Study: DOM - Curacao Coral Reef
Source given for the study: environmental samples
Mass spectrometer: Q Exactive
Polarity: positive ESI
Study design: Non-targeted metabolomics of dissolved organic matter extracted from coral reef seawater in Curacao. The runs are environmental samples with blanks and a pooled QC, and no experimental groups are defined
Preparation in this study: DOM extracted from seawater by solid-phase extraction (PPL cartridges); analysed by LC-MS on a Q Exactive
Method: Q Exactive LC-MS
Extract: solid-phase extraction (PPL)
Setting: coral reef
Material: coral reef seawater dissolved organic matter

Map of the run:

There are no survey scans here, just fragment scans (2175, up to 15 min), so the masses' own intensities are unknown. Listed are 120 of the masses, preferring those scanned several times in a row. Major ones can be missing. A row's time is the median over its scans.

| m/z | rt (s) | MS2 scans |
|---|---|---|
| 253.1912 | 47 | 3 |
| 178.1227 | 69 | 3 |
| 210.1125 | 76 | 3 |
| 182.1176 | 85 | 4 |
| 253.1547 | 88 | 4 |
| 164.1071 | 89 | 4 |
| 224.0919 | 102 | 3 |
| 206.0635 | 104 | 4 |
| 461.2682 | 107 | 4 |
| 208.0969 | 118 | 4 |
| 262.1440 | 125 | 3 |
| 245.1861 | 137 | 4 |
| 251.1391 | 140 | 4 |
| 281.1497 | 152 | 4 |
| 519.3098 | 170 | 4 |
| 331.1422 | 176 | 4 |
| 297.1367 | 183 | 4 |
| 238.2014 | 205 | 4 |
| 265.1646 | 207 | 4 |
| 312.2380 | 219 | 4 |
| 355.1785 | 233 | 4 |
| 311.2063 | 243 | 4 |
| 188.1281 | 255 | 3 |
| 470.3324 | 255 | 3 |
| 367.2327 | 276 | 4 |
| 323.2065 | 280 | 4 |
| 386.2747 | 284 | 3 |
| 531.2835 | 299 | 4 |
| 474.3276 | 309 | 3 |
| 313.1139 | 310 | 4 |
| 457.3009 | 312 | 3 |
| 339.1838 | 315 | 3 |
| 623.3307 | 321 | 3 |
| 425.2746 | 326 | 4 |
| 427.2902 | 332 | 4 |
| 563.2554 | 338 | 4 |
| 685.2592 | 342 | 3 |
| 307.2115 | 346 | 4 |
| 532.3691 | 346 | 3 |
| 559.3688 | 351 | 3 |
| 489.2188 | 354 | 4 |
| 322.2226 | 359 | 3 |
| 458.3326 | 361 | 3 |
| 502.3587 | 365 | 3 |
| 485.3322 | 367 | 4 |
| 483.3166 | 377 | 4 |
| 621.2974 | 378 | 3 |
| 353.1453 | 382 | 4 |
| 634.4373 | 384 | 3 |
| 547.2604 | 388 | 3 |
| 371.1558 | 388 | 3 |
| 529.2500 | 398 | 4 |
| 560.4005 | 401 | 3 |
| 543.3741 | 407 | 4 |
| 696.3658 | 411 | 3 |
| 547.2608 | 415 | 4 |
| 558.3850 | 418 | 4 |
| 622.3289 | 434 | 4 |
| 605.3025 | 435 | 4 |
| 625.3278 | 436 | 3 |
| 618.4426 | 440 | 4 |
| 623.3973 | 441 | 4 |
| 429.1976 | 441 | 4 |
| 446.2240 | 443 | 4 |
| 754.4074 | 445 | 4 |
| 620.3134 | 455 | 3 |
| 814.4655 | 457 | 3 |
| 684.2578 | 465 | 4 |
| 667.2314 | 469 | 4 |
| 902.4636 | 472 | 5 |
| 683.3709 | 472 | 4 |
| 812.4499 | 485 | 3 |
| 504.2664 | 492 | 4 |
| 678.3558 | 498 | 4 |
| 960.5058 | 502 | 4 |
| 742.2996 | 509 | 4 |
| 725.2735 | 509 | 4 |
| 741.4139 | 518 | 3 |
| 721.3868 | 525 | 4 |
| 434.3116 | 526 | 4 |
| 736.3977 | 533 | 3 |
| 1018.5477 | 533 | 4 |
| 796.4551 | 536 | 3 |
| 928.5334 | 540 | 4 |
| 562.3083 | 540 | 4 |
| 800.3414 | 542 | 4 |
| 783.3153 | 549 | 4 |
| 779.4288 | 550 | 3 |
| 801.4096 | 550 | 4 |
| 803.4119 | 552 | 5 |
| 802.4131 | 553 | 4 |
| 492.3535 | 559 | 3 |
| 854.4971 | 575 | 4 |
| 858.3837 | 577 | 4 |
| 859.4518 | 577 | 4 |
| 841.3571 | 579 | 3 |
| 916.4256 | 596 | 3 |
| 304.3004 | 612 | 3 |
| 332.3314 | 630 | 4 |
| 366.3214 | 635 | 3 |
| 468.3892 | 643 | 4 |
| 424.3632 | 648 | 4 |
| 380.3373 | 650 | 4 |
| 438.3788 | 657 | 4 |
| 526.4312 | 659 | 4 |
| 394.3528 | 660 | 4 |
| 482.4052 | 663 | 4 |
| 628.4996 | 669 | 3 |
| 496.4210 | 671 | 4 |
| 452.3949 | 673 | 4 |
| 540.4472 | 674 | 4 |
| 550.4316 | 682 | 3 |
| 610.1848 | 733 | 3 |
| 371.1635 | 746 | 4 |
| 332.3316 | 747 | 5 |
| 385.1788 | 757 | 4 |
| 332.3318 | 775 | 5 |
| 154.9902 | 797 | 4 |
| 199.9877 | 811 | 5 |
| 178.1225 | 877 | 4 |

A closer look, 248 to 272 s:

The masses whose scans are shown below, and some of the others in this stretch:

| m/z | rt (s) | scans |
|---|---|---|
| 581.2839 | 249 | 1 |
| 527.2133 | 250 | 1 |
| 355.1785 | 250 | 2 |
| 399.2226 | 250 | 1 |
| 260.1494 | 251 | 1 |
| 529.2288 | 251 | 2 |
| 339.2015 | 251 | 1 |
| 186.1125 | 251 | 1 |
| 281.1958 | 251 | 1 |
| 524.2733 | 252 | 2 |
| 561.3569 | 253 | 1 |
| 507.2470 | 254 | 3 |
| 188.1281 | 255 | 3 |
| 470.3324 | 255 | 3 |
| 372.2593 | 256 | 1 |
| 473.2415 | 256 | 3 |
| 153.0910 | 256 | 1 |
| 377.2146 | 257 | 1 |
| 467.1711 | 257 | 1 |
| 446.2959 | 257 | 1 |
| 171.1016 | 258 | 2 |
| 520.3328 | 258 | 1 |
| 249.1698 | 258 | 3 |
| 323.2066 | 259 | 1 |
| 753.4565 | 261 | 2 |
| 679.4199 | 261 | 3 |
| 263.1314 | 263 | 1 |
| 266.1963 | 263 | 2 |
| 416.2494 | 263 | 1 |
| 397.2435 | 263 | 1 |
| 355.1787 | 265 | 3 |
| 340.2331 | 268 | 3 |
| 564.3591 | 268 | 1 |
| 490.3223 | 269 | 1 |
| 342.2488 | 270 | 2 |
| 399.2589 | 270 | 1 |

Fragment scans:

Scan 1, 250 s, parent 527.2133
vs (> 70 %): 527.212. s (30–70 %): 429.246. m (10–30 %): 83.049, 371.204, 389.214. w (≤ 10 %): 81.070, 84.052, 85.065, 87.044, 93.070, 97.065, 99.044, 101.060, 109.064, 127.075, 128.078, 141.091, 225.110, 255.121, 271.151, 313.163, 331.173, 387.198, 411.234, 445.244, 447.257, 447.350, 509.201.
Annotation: Formula candidates: C26H39O7S2+, score 0.67. Top candidate: [M+H]+ of C26H38O7S2. If C26H39O7S2+: fragments: 509.201 C26H37O6S2+, 447.257 C26H39O4S+, 429.246 C26H37O3S+, 389.214 C23H33O3S+, 387.198 C23H31O3S+, 371.204 C23H31O2S+, 331.173 C20H27O2S+, 141.091 C8H13O2+, 127.075 C7H11O2+, 83.049 C5H7O+.

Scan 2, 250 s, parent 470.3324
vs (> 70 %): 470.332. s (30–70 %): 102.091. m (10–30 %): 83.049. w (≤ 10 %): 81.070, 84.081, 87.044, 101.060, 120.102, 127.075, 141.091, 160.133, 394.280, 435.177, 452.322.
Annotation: Level 4: C22H48NO9+.
Annotated peaks: 83.049: C5H7O+; 84.081: C5H10N+; 102.091: C5H12NO+; 452.322: C22H46NO8+ loss of H2O; 470.332: precursor

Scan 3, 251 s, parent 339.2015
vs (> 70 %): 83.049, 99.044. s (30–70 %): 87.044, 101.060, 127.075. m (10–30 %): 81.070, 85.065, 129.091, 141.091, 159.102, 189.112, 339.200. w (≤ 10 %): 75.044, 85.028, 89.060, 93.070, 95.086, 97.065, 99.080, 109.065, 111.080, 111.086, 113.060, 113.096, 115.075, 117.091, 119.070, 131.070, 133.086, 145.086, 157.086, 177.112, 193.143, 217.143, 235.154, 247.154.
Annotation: C15H31O8+; most likely C15H30O8 as [M+H]+. No structure assigned. Confidence 0.84.
Annotated peaks: 75.044: C3H7O2+; 81.070: C6H9+; 83.049: C5H7O+; 85.028: C4H5O2+; 85.065: C5H9O+; 87.044: C4H7O2+; 99.044: C5H7O2+; 101.060: C5H9O2+; 109.065: C7H9O+; 111.080: C7H11O+; 117.091: C6H13O2+; 127.075: C7H11O2+; 129.091: C7H13O2+; 131.070: C6H11O3+; 141.091: C8H13O2+; 145.086: C7H13O3+ loss of C8H18O5; 157.086: C8H13O3+; 159.102: C8H15O3+ loss of C7H16O5; 177.112: C8H17O4+ loss of C7H14O4; 189.112: C9H17O4+ loss of C6H14O4; 193.143: C9H21O4+ loss of C6H10O4; 247.154: C12H23O5+ loss of C3H8O3; 339.200: precursor

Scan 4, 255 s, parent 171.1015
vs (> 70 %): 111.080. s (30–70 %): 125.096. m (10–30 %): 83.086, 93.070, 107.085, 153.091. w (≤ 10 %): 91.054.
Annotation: C9H15O3+; most likely C9H14O3 as [M+H]+. No structure assigned. Confidence 0.90. Class: Lactones.
Annotated peaks: 83.086: C6H11+ loss of C3H4O3; 93.070: C7H9+ loss of C2H6O3; 107.085: C8H11+ loss of CH2O2 + H2O; 111.080: C7H11O+ loss of C2H4O2; 125.096: C8H13O+ loss of CH2O2; 153.091: C9H13O2+ loss of H2O

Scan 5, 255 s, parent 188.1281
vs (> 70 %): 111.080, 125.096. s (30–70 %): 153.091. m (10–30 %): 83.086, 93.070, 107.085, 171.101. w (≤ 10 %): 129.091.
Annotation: Comes out with scan 4, and together they fit one molecule, C9H14O3, as [M+H]+ there and [M+NH4]+ here. That would make the ion C9H18NO3+.
Annotated peaks: 83.086: C6H11+ loss of C3H7NO3; 93.070: C7H9+; 107.085: C8H11+; 111.080: C7H11O+ loss of C2H7NO2; 125.096: C8H13O+ loss of CH5NO2; 153.091: C9H13O2+ loss of H2O + NH3; 171.101: C9H15O3+ loss of NH3

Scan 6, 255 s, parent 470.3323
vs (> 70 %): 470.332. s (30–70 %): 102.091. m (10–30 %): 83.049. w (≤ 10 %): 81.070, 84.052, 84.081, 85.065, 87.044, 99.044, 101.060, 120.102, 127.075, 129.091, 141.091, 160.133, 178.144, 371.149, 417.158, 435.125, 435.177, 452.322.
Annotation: The ion is best explained as C22H48NO9+.
Annotated peaks: 81.070: C6H9+; 83.049: C5H7O+; 84.081: C5H10N+; 87.044: C4H7O2+; 101.060: C5H9O2+; 102.091: C5H12NO+; 127.075: C7H11O2+; 141.091: C8H13O2+; 160.133: C8H18NO2+; 452.322: C22H46NO8+ loss of H2O; 470.332: precursor

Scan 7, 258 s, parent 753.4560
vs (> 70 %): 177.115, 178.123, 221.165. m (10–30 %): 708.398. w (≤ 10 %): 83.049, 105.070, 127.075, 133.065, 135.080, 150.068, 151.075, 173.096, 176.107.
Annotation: Neutral losses: C2H7N to 708.398. Small ions: 135.080 C9H11O+.

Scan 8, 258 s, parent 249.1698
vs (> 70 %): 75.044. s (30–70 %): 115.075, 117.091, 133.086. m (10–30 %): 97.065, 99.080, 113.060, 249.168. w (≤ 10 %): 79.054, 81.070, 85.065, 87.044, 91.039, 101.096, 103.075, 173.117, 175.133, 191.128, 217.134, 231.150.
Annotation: Ion formula C12H25O5+; adduct and structure open. Confidence 1.00.
Annotated peaks: 75.044: C3H7O2+ loss of C9H18O3; 91.039: C3H7O3+ loss of C9H18O2; 97.065: C6H9O+; 99.080: C6H11O+ loss of C6H14O4; 113.060: C6H9O2+; 115.075: C6H11O2+ loss of C6H14O3; 117.091: C6H13O2+ loss of C6H12O3; 133.086: C6H13O3+ loss of C6H12O2; 173.117: C9H17O3+ loss of C3H8O2; 175.133: C9H19O3+ loss of C3H6O2; 191.128: C9H19O4+ loss of C3H6O; 249.168: precursor

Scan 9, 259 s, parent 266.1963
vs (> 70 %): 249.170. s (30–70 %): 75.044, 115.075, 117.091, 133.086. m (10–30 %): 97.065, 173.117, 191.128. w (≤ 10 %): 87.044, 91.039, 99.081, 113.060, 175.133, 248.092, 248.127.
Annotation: C12H28NO5+; most likely C12H24O5 as [M+NH4]+. No structure assigned. Confidence 0.96.
Annotated peaks: 75.044: C3H7O2+ loss of C9H21NO3; 91.039: C3H7O3+ loss of C9H21NO2; 97.065: C6H9O+; 99.081: C6H11O+; 113.060: C6H9O2+; 115.075: C6H11O2+; 117.091: C6H13O2+ loss of C6H15NO3; 133.086: C6H13O3+ loss of C6H15NO2; 173.117: C9H17O3+; 175.133: C9H19O3+ loss of C3H9NO2; 191.128: C9H19O4+ loss of C3H9NO; 249.170: C12H25O5+ loss of NH3

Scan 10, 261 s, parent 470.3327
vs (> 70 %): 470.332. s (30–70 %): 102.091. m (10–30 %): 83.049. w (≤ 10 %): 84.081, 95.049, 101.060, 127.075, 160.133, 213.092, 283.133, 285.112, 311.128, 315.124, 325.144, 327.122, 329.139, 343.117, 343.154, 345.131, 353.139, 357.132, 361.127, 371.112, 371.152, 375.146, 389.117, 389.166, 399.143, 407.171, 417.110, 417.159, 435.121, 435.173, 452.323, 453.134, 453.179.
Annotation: Formula candidates: C22H48NO9+, score 0.69. If C22H48NO9+: assigned ions: 452.323 C22H46NO8+, 213.092 C14H13O2+, 160.133 C8H18NO2+, 127.075 C7H11O2+, 102.091 C5H12NO+, 101.060 C5H9O2+, 95.049 C6H7O+, 84.081 C5H10N+, 83.049 C5H7O+.

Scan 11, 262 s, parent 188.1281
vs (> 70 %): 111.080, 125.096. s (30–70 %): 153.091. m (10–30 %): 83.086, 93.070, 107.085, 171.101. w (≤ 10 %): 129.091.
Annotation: Appears at about the same time as scan 4, and the two masses fit one molecule, C9H14O3, as [M+H]+ there and [M+NH4]+ here. That would make the ion C9H18NO3+.
Annotated peaks: 83.086: C6H11+ loss of C3H7NO3; 93.070: C7H9+; 107.085: C8H11+; 111.080: C7H11O+ loss of C2H7NO2; 125.096: C8H13O+ loss of CH5NO2; 153.091: C9H13O2+ loss of H2O + NH3; 171.101: C9H15O3+ loss of NH3

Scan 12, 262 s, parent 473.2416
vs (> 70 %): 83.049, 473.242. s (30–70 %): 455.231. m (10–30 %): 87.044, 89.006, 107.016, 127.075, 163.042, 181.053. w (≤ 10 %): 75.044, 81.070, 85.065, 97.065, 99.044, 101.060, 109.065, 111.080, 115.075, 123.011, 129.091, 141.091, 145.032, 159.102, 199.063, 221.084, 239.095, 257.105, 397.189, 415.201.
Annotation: Neutral losses: H2O to 455.231. Small ions: 141.091 C8H13O2+, 129.091 C7H13O2+, 127.075 C7H11O2+, 101.060 C5H9O2+, 87.044 C4H7O2+, 83.049 C5H7O+, 81.070 C6H9+, 75.044 C3H7O2+. Formula candidates: C20H41O10S+, score 0.32.

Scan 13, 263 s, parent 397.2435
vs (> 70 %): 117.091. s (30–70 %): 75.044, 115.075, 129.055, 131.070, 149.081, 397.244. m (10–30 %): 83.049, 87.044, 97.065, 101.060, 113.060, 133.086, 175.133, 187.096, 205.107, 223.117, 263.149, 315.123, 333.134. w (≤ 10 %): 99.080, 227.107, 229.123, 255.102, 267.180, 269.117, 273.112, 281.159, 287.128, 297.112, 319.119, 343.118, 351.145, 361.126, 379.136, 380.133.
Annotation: C18H37O9+; most likely C18H36O9 as [M+H]+. No structure assigned. Confidence 0.90.
Annotated peaks: 75.044: C3H7O2+; 83.049: C5H7O+; 87.044: C4H7O2+; 97.065: C6H9O+; 99.080: C6H11O+; 101.060: C5H9O2+; 113.060: C6H9O2+; 115.075: C6H11O2+; 117.091: C6H13O2+; 129.055: C6H9O3+; 131.070: C6H11O3+; 133.086: C6H13O3+; 149.081: C6H13O4+; 175.133: C9H19O3+; 187.096: C9H15O4+; 205.107: C9H17O5+ loss of C9H20O4; 223.117: C9H19O6+ loss of C9H18O3; 263.149: C12H23O6+ loss of C6H14O3; 267.180: C12H27O6+ loss of C6H10O3; 281.159: C12H25O7+ loss of C6H12O2; 397.244: precursor

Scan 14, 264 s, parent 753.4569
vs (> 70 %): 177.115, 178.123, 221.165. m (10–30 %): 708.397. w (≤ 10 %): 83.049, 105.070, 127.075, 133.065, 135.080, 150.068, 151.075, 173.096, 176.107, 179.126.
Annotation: Neutral losses: C2H7N to 708.397. Small ions: 135.080 C9H11O+.

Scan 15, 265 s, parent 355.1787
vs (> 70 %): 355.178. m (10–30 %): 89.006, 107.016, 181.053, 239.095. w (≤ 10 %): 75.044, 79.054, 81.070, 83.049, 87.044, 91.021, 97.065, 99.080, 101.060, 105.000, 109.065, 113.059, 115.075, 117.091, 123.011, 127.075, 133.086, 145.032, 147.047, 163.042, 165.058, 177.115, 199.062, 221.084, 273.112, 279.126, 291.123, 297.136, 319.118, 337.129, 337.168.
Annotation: Neutral losses: H2O to 337.168. Small ions: 133.086 C6H13O3+, 127.075 C7H11O2+, 117.091 C6H13O2+, 115.075 C6H11O2+, 101.060 C5H9O2+, 99.080 C6H11O+, 97.065 C6H9O+, 87.044 C4H7O2+, 83.049 C5H7O+, 81.070 C6H9+, 75.044 C3H7O2+. Formula candidates: C15H31O7S+, score 0.50.

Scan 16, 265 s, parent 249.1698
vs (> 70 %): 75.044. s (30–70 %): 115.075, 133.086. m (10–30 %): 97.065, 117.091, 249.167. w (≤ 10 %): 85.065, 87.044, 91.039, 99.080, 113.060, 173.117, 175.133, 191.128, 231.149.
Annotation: Appears at about the same time as scan 9, and together they fit one molecule, C12H24O5, as [M+NH4]+ there and [M+H]+ here. So this ion is probably C12H25O5+.
Annotated peaks: 75.044: C3H7O2+ loss of C9H18O3; 91.039: C3H7O3+ loss of C9H18O2; 97.065: C6H9O+; 99.080: C6H11O+ loss of C6H14O4; 113.060: C6H9O2+; 115.075: C6H11O2+ loss of C6H14O3; 117.091: C6H13O2+ loss of C6H12O3; 133.086: C6H13O3+ loss of C6H12O2; 173.117: C9H17O3+ loss of C3H8O2; 191.128: C9H19O4+ loss of C3H6O; 249.167: precursor

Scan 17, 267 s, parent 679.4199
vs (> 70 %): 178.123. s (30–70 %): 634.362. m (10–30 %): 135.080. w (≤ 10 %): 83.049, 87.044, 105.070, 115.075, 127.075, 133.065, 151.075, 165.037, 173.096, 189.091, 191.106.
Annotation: Neutral losses: C2H7N to 634.362. Small ions: 135.080 C9H11O+, 127.075 C7H11O2+, 83.049 C5H7O+.

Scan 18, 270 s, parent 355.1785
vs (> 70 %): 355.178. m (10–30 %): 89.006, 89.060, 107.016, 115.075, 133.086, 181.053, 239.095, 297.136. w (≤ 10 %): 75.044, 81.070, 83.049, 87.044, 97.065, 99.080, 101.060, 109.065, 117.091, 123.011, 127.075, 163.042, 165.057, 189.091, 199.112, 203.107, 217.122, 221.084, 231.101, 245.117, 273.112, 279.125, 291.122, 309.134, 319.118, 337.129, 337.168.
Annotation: Neutral losses: H2O to 337.168. Small ions: 133.086 C6H13O3+, 127.075 C7H11O2+, 117.091 C6H13O2+, 115.075 C6H11O2+, 109.065 C7H9O+, 101.060 C5H9O2+, 99.080 C6H11O+, 97.065 C6H9O+, 89.060 C4H9O2+, 87.044 C4H7O2+, 83.049 C5H7O+, 81.070 C6H9+, 75.044 C3H7O2+. Possible markers: 133.086 (polyethylene glycol unit), 89.060 (polyethylene glycol unit). Formula candidates: C15H31O7S+, score 0.45.

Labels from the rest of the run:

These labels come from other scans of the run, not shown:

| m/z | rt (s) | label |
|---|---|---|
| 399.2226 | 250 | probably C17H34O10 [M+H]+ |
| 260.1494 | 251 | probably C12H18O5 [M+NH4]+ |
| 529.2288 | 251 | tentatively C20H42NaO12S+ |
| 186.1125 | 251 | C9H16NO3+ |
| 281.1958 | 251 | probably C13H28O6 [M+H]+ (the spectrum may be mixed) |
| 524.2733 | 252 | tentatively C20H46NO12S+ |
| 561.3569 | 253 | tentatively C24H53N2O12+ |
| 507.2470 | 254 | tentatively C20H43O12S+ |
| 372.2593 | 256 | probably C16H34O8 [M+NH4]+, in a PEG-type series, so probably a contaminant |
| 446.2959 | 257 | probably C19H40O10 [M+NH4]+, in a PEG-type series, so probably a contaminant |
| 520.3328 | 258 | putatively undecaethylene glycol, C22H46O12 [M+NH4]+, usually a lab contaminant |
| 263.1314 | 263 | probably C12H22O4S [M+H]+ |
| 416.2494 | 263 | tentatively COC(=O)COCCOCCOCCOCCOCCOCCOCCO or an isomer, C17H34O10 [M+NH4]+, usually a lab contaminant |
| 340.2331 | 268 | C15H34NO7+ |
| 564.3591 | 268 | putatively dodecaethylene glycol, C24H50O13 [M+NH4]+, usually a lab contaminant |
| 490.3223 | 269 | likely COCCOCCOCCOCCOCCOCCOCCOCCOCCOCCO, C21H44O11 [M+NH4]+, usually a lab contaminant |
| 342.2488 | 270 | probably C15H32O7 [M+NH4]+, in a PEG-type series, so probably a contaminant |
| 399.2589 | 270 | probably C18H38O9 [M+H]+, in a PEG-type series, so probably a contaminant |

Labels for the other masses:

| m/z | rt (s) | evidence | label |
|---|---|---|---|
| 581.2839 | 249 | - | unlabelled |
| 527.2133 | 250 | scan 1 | unlabelled |
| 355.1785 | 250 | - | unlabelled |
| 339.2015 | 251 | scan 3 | probably C15H30O8 [M+H]+ |
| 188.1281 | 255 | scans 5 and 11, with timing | probably [M+NH4]+ of the molecule that gives 171.1016 (C9H14O3) |
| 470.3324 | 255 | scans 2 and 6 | C22H48NO9+ |
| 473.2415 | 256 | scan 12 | unlabelled |
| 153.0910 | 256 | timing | probably [M+H-H2O]+ of the molecule that gives 171.1016 (C9H14O3) |
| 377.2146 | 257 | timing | probably [M+Na]+ of the molecule that gives 372.2593 (C16H34O8), in a PEG-type series, so probably a contaminant |
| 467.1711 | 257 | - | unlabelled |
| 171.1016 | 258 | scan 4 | probably C9H14O3 [M+H]+ |
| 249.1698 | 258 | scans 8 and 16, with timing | probably [M+H]+ of the molecule that gives 266.1963 (C12H24O5) |
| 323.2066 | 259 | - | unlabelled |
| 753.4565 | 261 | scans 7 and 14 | unlabelled |
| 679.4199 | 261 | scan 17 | unlabelled |
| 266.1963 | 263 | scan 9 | probably C12H24O5 [M+NH4]+ |
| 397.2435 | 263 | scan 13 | probably C18H36O9 [M+H]+ |
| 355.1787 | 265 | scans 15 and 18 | unlabelled |

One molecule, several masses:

- At 256 s, 2 masses probably come from one molecule, C16H34O8, in a PEG-type series, so probably a contaminant: 372.2593 [M+NH4]+ and 377.2146 [M+Na]+.
- At 258 s, 3 masses probably come from one molecule, C9H14O3: 171.1016 [M+H]+, 188.1281 [M+NH4]+ and 153.0910 [M+H-H2O]+.
- At 263 s, 2 masses probably come from one molecule, C12H24O5: 266.1963 [M+NH4]+ and 249.1698 [M+H]+.